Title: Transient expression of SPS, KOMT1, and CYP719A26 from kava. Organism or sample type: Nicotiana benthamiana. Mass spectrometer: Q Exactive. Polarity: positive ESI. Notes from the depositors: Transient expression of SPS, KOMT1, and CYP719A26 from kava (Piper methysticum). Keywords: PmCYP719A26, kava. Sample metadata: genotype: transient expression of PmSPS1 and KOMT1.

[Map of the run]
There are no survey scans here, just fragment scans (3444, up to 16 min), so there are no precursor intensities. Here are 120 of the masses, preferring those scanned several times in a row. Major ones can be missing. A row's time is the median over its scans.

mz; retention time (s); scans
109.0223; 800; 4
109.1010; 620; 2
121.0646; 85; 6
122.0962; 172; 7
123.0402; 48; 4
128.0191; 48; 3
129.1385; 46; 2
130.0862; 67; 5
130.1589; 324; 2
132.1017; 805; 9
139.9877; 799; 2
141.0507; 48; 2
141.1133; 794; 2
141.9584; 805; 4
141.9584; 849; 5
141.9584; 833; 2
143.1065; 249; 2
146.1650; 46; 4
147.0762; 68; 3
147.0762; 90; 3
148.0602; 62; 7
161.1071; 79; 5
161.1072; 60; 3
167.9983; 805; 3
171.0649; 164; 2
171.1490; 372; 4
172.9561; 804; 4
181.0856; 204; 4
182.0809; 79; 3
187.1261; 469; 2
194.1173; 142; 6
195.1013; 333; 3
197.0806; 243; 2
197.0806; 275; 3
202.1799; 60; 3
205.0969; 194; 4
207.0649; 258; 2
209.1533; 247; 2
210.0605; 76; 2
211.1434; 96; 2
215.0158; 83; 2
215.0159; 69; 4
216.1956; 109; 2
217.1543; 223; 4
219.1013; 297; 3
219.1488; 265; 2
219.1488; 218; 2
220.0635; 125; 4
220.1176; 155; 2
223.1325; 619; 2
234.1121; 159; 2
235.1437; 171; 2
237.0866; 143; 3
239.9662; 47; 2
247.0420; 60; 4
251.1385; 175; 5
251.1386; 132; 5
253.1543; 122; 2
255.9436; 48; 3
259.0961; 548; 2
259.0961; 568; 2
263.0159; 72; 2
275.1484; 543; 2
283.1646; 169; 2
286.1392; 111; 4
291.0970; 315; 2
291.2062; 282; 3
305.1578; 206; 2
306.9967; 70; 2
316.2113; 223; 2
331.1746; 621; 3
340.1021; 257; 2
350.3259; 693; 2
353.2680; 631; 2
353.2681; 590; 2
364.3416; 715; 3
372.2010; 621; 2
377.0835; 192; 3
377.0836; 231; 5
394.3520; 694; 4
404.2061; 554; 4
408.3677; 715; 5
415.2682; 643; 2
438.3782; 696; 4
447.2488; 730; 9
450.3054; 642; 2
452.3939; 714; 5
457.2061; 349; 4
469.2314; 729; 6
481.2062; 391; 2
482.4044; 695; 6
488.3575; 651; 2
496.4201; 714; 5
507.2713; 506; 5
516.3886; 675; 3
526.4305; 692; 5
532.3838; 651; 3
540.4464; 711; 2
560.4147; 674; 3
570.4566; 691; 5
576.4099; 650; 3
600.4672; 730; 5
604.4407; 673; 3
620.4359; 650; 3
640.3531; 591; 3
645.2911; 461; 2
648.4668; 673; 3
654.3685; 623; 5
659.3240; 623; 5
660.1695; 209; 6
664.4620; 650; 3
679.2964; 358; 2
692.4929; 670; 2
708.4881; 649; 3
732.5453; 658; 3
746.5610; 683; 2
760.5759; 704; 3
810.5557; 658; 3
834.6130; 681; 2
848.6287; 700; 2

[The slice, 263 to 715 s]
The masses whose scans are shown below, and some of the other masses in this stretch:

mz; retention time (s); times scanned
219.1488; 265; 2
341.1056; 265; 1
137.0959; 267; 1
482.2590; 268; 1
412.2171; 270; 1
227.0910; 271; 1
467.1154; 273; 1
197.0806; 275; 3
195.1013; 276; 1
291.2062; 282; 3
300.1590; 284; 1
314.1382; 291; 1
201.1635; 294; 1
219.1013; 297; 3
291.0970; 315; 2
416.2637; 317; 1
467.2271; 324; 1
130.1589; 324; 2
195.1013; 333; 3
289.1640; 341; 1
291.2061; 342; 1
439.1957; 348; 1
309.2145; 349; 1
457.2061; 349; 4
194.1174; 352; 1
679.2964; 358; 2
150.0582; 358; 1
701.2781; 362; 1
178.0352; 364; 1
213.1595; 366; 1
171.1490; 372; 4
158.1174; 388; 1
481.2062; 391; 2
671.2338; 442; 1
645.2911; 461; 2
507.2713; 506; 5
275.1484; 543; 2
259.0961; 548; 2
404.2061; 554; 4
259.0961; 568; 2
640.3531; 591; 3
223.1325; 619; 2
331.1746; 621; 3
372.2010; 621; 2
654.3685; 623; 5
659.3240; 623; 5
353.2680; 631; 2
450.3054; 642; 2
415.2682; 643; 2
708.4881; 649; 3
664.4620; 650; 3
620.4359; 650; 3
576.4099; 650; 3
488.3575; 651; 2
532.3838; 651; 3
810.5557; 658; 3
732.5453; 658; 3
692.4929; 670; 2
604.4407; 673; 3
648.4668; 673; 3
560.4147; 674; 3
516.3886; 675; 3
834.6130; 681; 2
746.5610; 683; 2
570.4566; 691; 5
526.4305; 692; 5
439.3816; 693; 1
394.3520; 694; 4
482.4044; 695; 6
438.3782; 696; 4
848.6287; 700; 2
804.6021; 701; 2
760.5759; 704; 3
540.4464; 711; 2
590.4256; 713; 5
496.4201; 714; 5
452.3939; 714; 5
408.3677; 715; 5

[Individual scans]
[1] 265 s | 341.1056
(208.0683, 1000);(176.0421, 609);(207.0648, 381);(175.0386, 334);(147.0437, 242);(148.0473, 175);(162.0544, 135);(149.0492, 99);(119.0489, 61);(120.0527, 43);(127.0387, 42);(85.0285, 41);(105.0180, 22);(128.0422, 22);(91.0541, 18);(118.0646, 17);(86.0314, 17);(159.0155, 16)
The ion is C15H18NO8+. The selected precursor is its M+1 isotope peak.

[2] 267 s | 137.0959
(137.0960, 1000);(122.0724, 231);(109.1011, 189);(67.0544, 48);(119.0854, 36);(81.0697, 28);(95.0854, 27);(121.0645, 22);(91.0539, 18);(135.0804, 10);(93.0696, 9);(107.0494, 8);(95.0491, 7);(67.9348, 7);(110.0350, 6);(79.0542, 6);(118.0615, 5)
The ion is C9H13O+.
Peak assignments: 67.0544 C5H7+ (loss of C4H6O); 81.0697 C6H9+ (loss of C3H4O); 91.0539 C7H7+ (loss of C2H6O); 95.0854 C7H11+ (loss of C2H2O); 109.1011 C8H13+ (loss of CO); 119.0854 C9H11+ (loss of H2O); 121.0645 C8H9O+ (loss of CH4); 122.0724 C8H10O+•; 137.0960 C9H13O+ (precursor)

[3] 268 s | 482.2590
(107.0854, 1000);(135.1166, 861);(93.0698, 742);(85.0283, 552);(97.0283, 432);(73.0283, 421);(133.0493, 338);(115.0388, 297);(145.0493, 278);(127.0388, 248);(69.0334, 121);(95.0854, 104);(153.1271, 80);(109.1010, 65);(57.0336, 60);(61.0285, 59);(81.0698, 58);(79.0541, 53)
C21H40NO11+; most likely C21H36O11 as [M+NH4]+. No structure assigned. Likely class: Prenol lipids.
Peak assignments: 57.0336 C3H5O+; 61.0285 C2H5O2+; 69.0334 C4H5O+; 73.0283 C3H5O2+; 79.0541 C6H7+; 81.0698 C6H9+; 85.0283 C4H5O2+; 93.0698 C7H9+; 95.0854 C7H11+; 97.0283 C5H5O2+; 107.0854 C8H11+; 109.1010 C8H13+; 115.0388 C5H7O3+; 127.0388 C6H7O3+; 133.0493 C5H9O4+; 135.1166 C10H15+; 145.0493 C6H9O4+; 153.1271 C10H17O+

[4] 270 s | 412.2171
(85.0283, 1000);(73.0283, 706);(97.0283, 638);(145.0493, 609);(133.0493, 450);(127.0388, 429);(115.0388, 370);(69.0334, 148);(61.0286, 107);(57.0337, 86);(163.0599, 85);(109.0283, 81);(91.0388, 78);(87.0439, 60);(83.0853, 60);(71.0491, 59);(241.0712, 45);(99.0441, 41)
[M+NH4]+ of C17H30O10. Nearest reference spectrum 3-Hexenylvicianoside, CCC=CCCOC1OC(COC2OCC(O)C(O)C2O)C(O)C(O)C1O; the fit is partial, so an isomer is as likely. Compound class: Fatty Acyls.
Peak assignments: 57.0337 C3H5O+; 61.0286 C2H5O2+; 69.0334 C4H5O+; 71.0491 C4H7O+; 73.0283 C3H5O2+; 83.0853 C6H11+; 85.0283 C4H5O2+; 91.0388 C3H7O3+; 97.0283 C5H5O2+; 99.0441 C5H7O2+; 109.0283 C6H5O2+; 115.0388 C5H7O3+; 127.0388 C6H7O3+; 133.0493 C5H9O4+; 145.0493 C6H9O4+; 163.0599 C6H11O5+

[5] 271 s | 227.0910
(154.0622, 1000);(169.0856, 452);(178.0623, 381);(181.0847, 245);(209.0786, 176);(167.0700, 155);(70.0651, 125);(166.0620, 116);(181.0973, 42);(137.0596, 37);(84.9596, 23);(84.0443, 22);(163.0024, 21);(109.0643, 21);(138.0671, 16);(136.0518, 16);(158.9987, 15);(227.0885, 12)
Formula C11H14O5 ([M+H]+), rings plus double bonds: 5. No structure assigned.
Peak assignments: 154.0622 C8H10O3+•; 166.0620 C9H10O3+•; 167.0700 C9H11O3+ (loss of C2H4O2); 169.0856 C9H13O3+ (loss of C2H2O2); 178.0623 C10H10O3+•; 181.0847 C10H13O3+ (loss of CH2O2); 227.0885 C11H15O5+ (precursor)

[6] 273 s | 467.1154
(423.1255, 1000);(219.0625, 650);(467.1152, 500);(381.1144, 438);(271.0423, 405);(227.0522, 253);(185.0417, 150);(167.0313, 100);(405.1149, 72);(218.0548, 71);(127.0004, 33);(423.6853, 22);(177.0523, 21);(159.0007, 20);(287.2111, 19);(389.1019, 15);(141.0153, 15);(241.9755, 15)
C19H24NaO12+; most likely C19H24O12 as [M+Na]+. No structure assigned. Likely class: Organooxygen compounds.
Peak assignments: 167.0313 C6H8NaO4+; 185.0417 C6H10NaO5+; 219.0625 C10H12NaO4+; 227.0522 C8H12NaO6+; 271.0423 C9H12NaO8+; 381.1144 C16H22NaO9+ (loss of C3H2O3); 405.1149 C18H22NaO9+ (loss of CH2O3); 423.1255 C18H24NaO10+ (loss of CO2); 467.1152 C19H24NaO12+ (precursor)

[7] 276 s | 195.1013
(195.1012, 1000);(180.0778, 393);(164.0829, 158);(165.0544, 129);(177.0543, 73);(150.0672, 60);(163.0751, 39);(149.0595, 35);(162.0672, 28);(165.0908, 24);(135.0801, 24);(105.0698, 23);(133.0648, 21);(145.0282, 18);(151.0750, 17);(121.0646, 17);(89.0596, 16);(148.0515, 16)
The ion is C11H15O3+.
Peak assignments: 105.0698 C8H9+ (loss of C3H6O3); 121.0646 C8H9O+ (loss of C3H6O2); 133.0648 C9H9O+ (loss of C2H6O2); 135.0801 C9H11O+ (loss of C2H4O2); 149.0595 C9H9O2+ (loss of C2H6O); 150.0672 C9H10O2+•; 151.0750 C9H11O2+ (loss of C2H4O); 163.0751 C10H11O2+ (loss of CH4O); 164.0829 C10H12O2+•; 165.0544 C9H9O3+ (loss of C2H6); 165.0908 C10H13O2+ (loss of CH2O); 180.0778 C10H12O3+•; 195.1012 C11H15O3+ (precursor)

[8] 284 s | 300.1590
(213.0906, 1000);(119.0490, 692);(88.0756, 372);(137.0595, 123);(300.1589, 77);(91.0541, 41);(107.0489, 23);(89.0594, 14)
C18H22NO3+; most likely C18H21NO3 as [M+H]+. No structure assigned.
Peak assignments: 88.0756 C4H10NO+; 91.0541 C7H7+; 119.0490 C8H7O+; 137.0595 C8H9O2+; 213.0906 C14H13O2+ (loss of C4H9NO); 300.1589 C18H22NO3+ (precursor)

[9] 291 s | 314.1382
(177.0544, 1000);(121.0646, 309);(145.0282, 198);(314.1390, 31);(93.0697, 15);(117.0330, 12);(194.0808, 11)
Level 2: feruloyltyramine | C18H19NO4 | [M+H]+ | COc1cc(C=CC(=O)NCCc2ccc(O)cc2)ccc1O. (Benzenoids > Phenols).
Peak assignments: 93.0697 C7H9+; 117.0330 C8H5O+; 121.0646 C8H9O+ (*CCc1ccc(O)cc1); 145.0282 C9H5O2+; 177.0544 C10H9O3+ feruloyl acylium; 194.0808 C10H12NO3+ (*NC(=O)C=Cc1ccc(O)c(OC)c1); 314.1390 C18H20NO4+ (precursor)

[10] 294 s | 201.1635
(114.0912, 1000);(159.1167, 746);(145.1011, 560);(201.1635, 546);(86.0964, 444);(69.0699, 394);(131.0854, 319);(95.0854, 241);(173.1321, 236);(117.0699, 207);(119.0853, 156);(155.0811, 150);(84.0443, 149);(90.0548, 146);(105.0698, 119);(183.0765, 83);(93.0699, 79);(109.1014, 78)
Mass differences fit C2H4 to 173.1321, C3H6 to 159.1167, C4H8 to 145.1011. Small ions: 173.1321 C13H17+, 159.1167 C12H15+, 145.1011 C11H13+, 131.0854 C10H11+, 119.0853 C9H11+, 117.0699 C9H9+, 109.1014 C8H13+, 105.0698 C8H9+, 95.0854 C7H11+, 93.0699 C7H9+, 69.0699 C5H9+.

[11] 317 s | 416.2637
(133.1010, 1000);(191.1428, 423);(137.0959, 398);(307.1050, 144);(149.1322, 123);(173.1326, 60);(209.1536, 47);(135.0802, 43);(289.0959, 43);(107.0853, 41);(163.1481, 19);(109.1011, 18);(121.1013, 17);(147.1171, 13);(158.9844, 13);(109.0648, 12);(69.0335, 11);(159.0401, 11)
C21H38NO7+; most likely C21H34O7 as [M+NH4]+. No structure assigned.
Peak assignments: 107.0853 C8H11+; 133.1010 C10H13+; 135.0802 C9H11O+; 137.0959 C9H13O+; 149.1322 C11H17+; 173.1326 C13H17+; 191.1428 C13H19O+; 209.1536 C13H21O2+

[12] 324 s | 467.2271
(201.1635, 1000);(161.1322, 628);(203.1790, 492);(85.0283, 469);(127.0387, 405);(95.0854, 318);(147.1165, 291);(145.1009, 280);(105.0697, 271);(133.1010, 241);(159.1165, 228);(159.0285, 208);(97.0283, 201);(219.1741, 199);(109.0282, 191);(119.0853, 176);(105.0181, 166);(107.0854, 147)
The ion is C24H35O9+. Likely class: Prenol lipids.
Peak assignments: 85.0283 C4H5O2+; 95.0854 C7H11+; 97.0283 C5H5O2+; 105.0181 C3H5O4+; 105.0697 C8H9+; 107.0854 C8H11+; 109.0282 C6H5O2+; 119.0853 C9H11+; 127.0387 C6H7O3+; 133.1010 C10H13+; 145.1009 C11H13+; 147.1165 C11H15+; 159.0285 C6H7O5+; 159.1165 C12H15+; 161.1322 C12H17+; 201.1635 C15H21+; 203.1790 C15H23+; 219.1741 C15H23O+

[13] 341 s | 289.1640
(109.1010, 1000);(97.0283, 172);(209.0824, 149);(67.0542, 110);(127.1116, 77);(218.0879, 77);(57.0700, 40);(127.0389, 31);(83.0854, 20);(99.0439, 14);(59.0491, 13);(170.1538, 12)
The ion is C14H25O6+.
Peak assignments: 57.0700 C4H9+; 67.0542 C5H7+; 97.0283 C5H5O2+; 109.1010 C8H13+; 127.1116 C8H15O+

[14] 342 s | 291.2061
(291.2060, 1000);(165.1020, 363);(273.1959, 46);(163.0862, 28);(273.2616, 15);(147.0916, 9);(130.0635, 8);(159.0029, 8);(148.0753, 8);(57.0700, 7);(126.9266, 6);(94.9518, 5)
C17H27N2O2+; most likely C17H26N2O2 as [M+H]+. No structure assigned.
Peak assignments: 163.0862 C9H11N2O+; 165.1020 C9H13N2O+; 273.1959 C17H25N2O+ (loss of H2O); 291.2060 C17H27N2O2+ (precursor)
Candidates for C17H26N2O2 [M+H]+, with the chance of each: CCCCCCCC(=O)N1CCC(O)C1c1cccnc1 (in silico) 15%; CCCCCCCC(=O)N1CC(O)CC1c1cccnc1 (in silico) 4%; something else 81%

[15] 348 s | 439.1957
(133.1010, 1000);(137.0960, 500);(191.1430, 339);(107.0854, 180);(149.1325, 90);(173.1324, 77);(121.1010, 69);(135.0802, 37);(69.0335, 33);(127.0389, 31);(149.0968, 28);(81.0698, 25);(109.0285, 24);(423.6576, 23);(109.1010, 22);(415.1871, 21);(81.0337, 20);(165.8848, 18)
The ion is C22H31O9+.
Peak assignments: 107.0854 C8H11+; 121.1010 C9H13+; 133.1010 C10H13+; 137.0960 C9H13O+; 149.1325 C11H17+; 173.1324 C13H17+; 191.1430 C13H19O+

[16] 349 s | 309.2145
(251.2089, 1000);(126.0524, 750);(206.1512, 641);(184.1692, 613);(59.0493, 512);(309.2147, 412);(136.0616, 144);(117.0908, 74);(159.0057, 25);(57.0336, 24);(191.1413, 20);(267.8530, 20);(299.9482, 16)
[M+Na]+ of C15H30N2O3; best candidate, uncertain: carboxymethyl-dimethyl-[3-(octanoylamino)propyl]azanium, CCCCCCCC(=O)NCCC[N+](C)(C)CC(=O)[O-]. Likely class: Carboxylic acids and derivatives.
Peak assignments: 59.0493 C3H7O+; 117.0908 C6H13O2+; 126.0524 C4H9NNaO2+; 184.1692 C11H22NO+; 206.1512 C11H21NNaO+; 251.2089 C13H28N2NaO+ (loss of C2H2O2); 309.2147 C15H30N2NaO3+ (precursor)
Candidates for C15H30N2O3 [M+Na]+, with the chance of each: carboxymethyl-dimethyl-[3-(octanoylamino)propyl]azanium, CCCCCCCC(=O)NCCC[N+](C)(C)CC(=O)[O-] 69%; something else 31%

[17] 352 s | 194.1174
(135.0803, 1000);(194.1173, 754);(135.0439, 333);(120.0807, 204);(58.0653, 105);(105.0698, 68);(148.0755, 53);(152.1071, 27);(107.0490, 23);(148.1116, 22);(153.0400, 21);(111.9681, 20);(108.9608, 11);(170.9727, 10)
C11H16NO2+; most likely C11H15NO2 as [M+H]+. No structure assigned.
Peak assignments: 58.0653 C3H8N+; 105.0698 C8H9+ (loss of C3H7NO2); 120.0807 C8H10N+ (loss of C3H6O2); 135.0439 C8H7O2+ (loss of C3H9N); 135.0803 C9H11O+ (loss of C2H5NO); 148.0755 C9H10NO+ (loss of C2H6O); 194.1173 C11H16NO2+ (precursor)
Candidates for C11H15NO2 [M+H]+, with the chance of each: Ethyl L-phenylalanate, CCOC(=O)C(N)Cc1ccccc1 7%; N-[2-(4-Methoxyphenyl)ethyl]acetamide, COc1ccc(CCNC(C)=O)cc1 3%; something else 90%

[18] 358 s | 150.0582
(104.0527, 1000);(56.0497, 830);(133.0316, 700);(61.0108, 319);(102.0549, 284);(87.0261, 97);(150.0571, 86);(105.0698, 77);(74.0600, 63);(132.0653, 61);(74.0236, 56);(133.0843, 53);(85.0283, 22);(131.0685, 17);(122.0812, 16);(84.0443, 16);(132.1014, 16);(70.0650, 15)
[M+H]+, C5H11NO2S, CSCCC(N)C(=O)O, Methionine [level 2]. Class: Organic acids and derivatives > Carboxylic acids and derivatives.
Peak assignments: 56.0497 C3H6N+ (loss of C2H6O2S); 61.0108 C2H5S+ (loss of C3H7NO2); 74.0236 C2H4NO2+ (loss of C3H8S); 74.0600 C3H8NO+ (loss of C2H4OS); 84.0443 C4H6NO+; 85.0283 C4H5O2+; 87.0261 C4H7S+ (loss of CH5NO2); 102.0549 C4H8NO2+ (loss of CH4S); 104.0527 C4H10NS+ (loss of CH2O2); 133.0316 C5H9O2S+ (loss of NH3); 150.0571 C5H12NO2S+ (precursor)

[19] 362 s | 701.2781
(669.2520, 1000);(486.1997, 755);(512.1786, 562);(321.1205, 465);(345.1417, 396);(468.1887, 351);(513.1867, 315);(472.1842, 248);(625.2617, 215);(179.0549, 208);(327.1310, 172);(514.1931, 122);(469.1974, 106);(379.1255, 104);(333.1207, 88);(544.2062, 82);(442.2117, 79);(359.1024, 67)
C35H42N4NaO10+; most likely C35H42N4O10 as [M+Na]+. No structure assigned. Likely class: Tetrapyrroles and derivatives.
Peak assignments: 179.0549 C6H11O6+; 321.1205 C17H18N2NaO3+; 327.1310 C16H20N2NaO4+; 333.1207 C18H18N2NaO3+; 345.1417 C16H22N2NaO5+; 359.1024 C21H15N2O4+; 379.1255 C19H20N2NaO5+; 442.2117 C27H28N3O3+; 468.1887 C26H27N3NaO4+; 472.1842 C25H27N3NaO5+; 486.1997 C26H29N3NaO5+; 512.1786 C27H27N3NaO6+; 514.1931 C27H29N3NaO6+; 625.2617 C33H38N4NaO7+ (loss of C2H4O3); 669.2520 C34H38N4NaO9+ (loss of CH4O)
Candidates for C35H42N4O10 [M+Na]+, with the chance of each: Hv-NCC-1, COC(=O)C1C(=O)c2c([nH]c(Cc3[nH]c(C=O)c(C)c3CCO)c2C)C1c1[nH]c(CC2NC(=O)C(C(O)CO)=C2C)c(C)c1CCC(=O)O 40%; something else 60%

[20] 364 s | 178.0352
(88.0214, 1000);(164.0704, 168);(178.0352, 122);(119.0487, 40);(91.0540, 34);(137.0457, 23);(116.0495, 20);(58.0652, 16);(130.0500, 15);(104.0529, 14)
The ion is C6H12NOS2+.
Peak assignments: 88.0214 C3H6NS+ (loss of C3H6OS); 178.0352 C6H12NOS2+ (precursor)

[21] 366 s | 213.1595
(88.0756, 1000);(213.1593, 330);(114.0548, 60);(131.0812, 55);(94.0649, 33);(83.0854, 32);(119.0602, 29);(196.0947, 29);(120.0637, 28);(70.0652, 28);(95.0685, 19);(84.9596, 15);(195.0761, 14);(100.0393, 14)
C11H21N2O2+; most likely C11H20N2O2 as [M+H]+. No structure assigned. Likely class: Oxazinanes.
Peak assignments: 88.0756 C4H10NO+; 114.0548 C5H8NO2+ (loss of C6H13N); 131.0812 C5H11N2O2+ (loss of C6H10); 213.1593 C11H21N2O2+ (precursor)
Candidates for C11H20N2O2 [M+H]+, with the chance of each: N-cyclohexylmorpholine-4-carboxamide, O=C(NC1CCCCC1)N1CCOCC1 43%; something else 57%

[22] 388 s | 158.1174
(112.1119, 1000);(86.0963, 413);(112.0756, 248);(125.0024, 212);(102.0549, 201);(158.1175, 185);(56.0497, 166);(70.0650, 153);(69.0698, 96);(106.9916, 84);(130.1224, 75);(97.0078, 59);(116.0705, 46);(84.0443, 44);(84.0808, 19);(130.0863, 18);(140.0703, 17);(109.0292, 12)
C8H16NO2+; most likely C8H15NO2 as [M+H]+. No structure assigned.
Peak assignments: 56.0497 C3H6N+; 69.0698 C5H9+ (loss of C3H7NO2); 70.0650 C4H8N+ (loss of C4H8O2); 84.0443 C4H6NO+ (loss of C4H10O); 86.0963 C5H12N+ (loss of C3H4O2); 102.0549 C4H8NO2+ (loss of C4H8); 112.0756 C6H10NO+ (loss of C2H6O); 112.1119 C7H14N+ (loss of CH2O2); 116.0705 C5H10NO2+ (loss of C3H6); 130.1224 C7H16NO+ (loss of CO); 158.1175 C8H16NO2+ (precursor)
Candidates for C8H15NO2 [M+H]+, with the chance of each: 2-(ethenylamino)-4-methylpentanoic acid, C=CNC(CC(C)C)C(=O)O 6%; 2-methyl-4-(2-methylpropyl)-1,3-oxazolidin-5-one, CC(C)CC1NC(C)OC1=O 4%; something else 90%

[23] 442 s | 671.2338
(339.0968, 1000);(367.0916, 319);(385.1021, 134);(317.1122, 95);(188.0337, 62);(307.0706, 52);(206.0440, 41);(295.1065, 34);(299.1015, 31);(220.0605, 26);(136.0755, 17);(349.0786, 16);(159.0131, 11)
Tentative composition C35H35N4O10+.
Peak assignments: 188.0337 C10H6NO3+; 206.0440 C10H8NO4+; 307.0706 C17H11N2O4+; 317.1122 C16H17N2O5+; 339.0968 C18H15N2O5+; 367.0916 C19H15N2O6+; 385.1021 C19H17N2O7+

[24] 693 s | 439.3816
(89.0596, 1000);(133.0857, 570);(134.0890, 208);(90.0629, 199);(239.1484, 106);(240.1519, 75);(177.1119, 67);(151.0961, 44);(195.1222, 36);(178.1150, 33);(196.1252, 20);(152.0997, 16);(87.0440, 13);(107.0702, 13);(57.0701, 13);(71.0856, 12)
C23H52NO6+; most likely C23H48O6 as [M+NH4]+. No structure assigned. Likely class: Organooxygen compounds. The selected precursor is its M+1 isotope peak.

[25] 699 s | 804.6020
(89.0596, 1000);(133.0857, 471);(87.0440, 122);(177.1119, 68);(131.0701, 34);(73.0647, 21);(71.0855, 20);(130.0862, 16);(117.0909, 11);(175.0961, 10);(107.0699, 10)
C40H86NO14+; most likely C40H82O14 as [M+NH4]+. No structure assigned. Likely class: Organooxygen compounds. This scan alone may not settle the call.
Peak assignments: 87.0440 C4H7O2+; 89.0596 C4H9O2+; 133.0857 C6H13O3+; 177.1119 C8H17O4+
Candidates for C40H82O14 [M+NH4]+, with the chance of each: CCCCCCCCCCCCCCOCCOCCOCCOCCOCCOCCOCCOCCOCCOCCOCCOCCOCCO 40%; something else 60%

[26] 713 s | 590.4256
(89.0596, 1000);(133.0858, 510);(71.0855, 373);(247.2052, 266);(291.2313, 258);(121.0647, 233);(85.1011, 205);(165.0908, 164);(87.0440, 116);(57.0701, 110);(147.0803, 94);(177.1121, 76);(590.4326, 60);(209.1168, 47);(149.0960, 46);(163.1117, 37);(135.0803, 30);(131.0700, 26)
[M+NH4]+ of C31H56O9; a weak lead is CCCCCCCCCc1ccc(OCCOCCOCCOCCOCCOCCOCCOCCO)cc1 or something close to it. Likely class: Phenol ethers.
Peak assignments: 57.0701 C4H9+; 71.0855 C5H11+; 85.1011 C6H13+; 87.0440 C4H7O2+; 121.0647 C8H9O+; 147.0803 C10H11O+; 149.0960 C10H13O+; 165.0908 C10H13O2+; 209.1168 C12H17O3+; 247.2052 C17H27O+; 291.2313 C19H31O2+
Candidates for C31H56O9 [M+NH4]+, with the chance of each: CCCCCCCCCc1ccc(OCCOCCOCCOCCOCCOCCOCCOCCO)cc1 15%; CCCCCCC(C)(C)c1ccc(OCCOCCOCCOCCOCCOCCOCCOCCO)cc1 15%; something else 70%

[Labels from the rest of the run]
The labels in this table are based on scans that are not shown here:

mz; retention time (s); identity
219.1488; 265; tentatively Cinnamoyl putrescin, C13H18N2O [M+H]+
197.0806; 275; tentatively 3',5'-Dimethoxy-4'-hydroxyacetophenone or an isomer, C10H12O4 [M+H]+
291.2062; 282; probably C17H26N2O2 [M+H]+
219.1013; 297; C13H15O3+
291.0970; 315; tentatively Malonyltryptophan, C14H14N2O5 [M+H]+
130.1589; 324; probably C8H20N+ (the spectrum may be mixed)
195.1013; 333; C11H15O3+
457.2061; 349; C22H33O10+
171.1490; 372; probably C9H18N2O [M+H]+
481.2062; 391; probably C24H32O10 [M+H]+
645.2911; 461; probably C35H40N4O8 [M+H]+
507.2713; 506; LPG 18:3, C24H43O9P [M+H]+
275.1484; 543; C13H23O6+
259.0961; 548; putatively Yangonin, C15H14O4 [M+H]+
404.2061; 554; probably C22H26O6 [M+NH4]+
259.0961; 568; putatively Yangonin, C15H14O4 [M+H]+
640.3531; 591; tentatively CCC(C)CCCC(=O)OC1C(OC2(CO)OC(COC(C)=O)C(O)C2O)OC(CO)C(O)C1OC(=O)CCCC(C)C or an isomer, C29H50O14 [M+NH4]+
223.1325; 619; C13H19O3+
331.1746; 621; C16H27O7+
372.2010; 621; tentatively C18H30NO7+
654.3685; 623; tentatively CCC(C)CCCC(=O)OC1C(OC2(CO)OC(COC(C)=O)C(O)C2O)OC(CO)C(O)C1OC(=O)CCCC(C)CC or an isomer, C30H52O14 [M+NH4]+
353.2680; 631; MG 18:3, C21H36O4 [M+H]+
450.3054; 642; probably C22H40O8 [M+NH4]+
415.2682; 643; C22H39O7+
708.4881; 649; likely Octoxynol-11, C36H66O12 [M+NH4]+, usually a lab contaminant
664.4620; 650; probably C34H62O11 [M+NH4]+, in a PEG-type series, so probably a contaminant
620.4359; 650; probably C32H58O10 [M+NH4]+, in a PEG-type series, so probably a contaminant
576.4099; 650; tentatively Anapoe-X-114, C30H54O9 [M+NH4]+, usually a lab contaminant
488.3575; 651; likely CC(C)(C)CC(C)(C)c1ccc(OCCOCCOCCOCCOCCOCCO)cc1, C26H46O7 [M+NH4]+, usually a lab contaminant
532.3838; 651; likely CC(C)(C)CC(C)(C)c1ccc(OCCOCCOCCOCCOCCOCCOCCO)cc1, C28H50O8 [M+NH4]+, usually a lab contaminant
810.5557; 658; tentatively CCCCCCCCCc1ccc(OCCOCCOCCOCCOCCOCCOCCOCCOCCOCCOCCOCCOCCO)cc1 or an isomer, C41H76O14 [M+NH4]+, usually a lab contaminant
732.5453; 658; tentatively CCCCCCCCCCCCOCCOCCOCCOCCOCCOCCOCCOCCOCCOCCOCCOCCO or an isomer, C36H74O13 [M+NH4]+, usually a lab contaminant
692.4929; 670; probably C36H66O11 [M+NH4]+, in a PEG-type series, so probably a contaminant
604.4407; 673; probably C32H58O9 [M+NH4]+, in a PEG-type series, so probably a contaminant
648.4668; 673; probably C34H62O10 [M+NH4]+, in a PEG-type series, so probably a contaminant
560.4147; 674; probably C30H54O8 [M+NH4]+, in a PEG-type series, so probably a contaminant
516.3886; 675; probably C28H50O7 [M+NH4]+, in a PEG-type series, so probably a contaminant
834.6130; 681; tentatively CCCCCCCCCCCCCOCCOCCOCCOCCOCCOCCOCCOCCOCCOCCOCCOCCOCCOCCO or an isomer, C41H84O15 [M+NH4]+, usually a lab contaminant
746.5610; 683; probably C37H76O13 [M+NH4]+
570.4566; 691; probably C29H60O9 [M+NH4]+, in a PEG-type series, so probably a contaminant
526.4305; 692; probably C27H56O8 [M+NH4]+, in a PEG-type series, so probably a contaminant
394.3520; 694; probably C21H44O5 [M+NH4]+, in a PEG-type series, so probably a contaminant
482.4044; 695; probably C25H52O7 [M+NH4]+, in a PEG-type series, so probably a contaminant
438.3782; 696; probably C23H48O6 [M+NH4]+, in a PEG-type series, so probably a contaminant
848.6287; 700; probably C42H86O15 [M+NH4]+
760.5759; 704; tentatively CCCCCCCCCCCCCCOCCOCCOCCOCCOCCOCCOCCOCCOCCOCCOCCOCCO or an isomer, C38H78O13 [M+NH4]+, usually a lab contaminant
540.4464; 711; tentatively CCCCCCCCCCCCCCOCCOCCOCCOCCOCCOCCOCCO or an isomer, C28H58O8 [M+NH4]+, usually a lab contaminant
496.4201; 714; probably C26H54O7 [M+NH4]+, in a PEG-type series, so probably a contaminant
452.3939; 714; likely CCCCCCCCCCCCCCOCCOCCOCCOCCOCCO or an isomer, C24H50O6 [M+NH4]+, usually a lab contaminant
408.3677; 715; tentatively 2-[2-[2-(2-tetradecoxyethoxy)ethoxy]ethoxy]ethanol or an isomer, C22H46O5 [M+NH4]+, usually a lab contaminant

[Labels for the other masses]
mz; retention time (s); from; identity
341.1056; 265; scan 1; perhaps an isotope peak of C15H18NO8+
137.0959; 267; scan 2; C9H13O+
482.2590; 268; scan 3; probably C21H36O11 [M+NH4]+
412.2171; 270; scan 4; tentatively 3-Hexenylvicianoside or an isomer, C17H30O10 [M+NH4]+
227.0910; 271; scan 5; probably C11H14O5 [M+H]+
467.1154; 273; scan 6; probably C19H24O12 [M+Na]+
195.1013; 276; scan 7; C11H15O3+
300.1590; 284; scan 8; probably C18H21NO3 [M+H]+
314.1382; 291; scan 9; putatively feruloyltyramine, C18H19NO4 [M+H]+
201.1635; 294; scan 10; unknown
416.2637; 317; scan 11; probably C21H34O7 [M+NH4]+
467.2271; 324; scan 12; C24H35O9+
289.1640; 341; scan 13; C14H25O6+
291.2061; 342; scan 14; probably C17H26N2O2 [M+H]+
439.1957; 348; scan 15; C22H31O9+
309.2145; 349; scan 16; tentatively carboxymethyl-dimethyl-[3-(octanoylamino)propyl]azanium, C15H30N2O3 [M+Na]+, usually a lab contaminant
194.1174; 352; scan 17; probably C11H15NO2 [M+H]+
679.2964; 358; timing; probably [M+H]+ of the molecule that gives 701.2781 (C35H42N4O10)
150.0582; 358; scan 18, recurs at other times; putatively Methionine, C5H11NO2S [M+H]+ (perhaps background, or a peak's tail)
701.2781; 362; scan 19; probably C35H42N4O10 [M+Na]+
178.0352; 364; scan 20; C6H12NOS2+
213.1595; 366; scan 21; probably C11H20N2O2 [M+H]+
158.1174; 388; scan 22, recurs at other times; probably C8H15NO2 [M+H]+ (perhaps background, or a peak's tail)
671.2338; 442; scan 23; tentatively C35H35N4O10+
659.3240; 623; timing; probably [M+Na]+ of the molecule that gives 654.3685 (C30H52O14)
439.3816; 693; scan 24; perhaps an isotope peak of C23H52NO6+
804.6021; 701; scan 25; probably C40H82O14 [M+NH4]+
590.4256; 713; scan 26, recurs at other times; tentatively CCCCCCCCCc1ccc(OCCOCCOCCOCCOCCOCCOCCOCCO)cc1 or an isomer, C31H56O9 [M+NH4]+, usually a lab contaminant (perhaps background, or a peak's tail)

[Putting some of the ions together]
- At 362 s, 2 masses probably come from one molecule, C35H42N4O10: 701.2781 [M+Na]+ and 679.2964 [M+H]+.
- At 623 s, 2 masses probably come from one molecule, tentatively CCC(C)CCCC(=O)OC1C(OC2(CO)OC(COC(C)=O)C(O)C2O)OC(CO)C(O)C1OC(=O)CCCC(C)CC or an isomer (C30H52O14): 654.3685 [M+NH4]+ and 659.3240 [M+Na]+.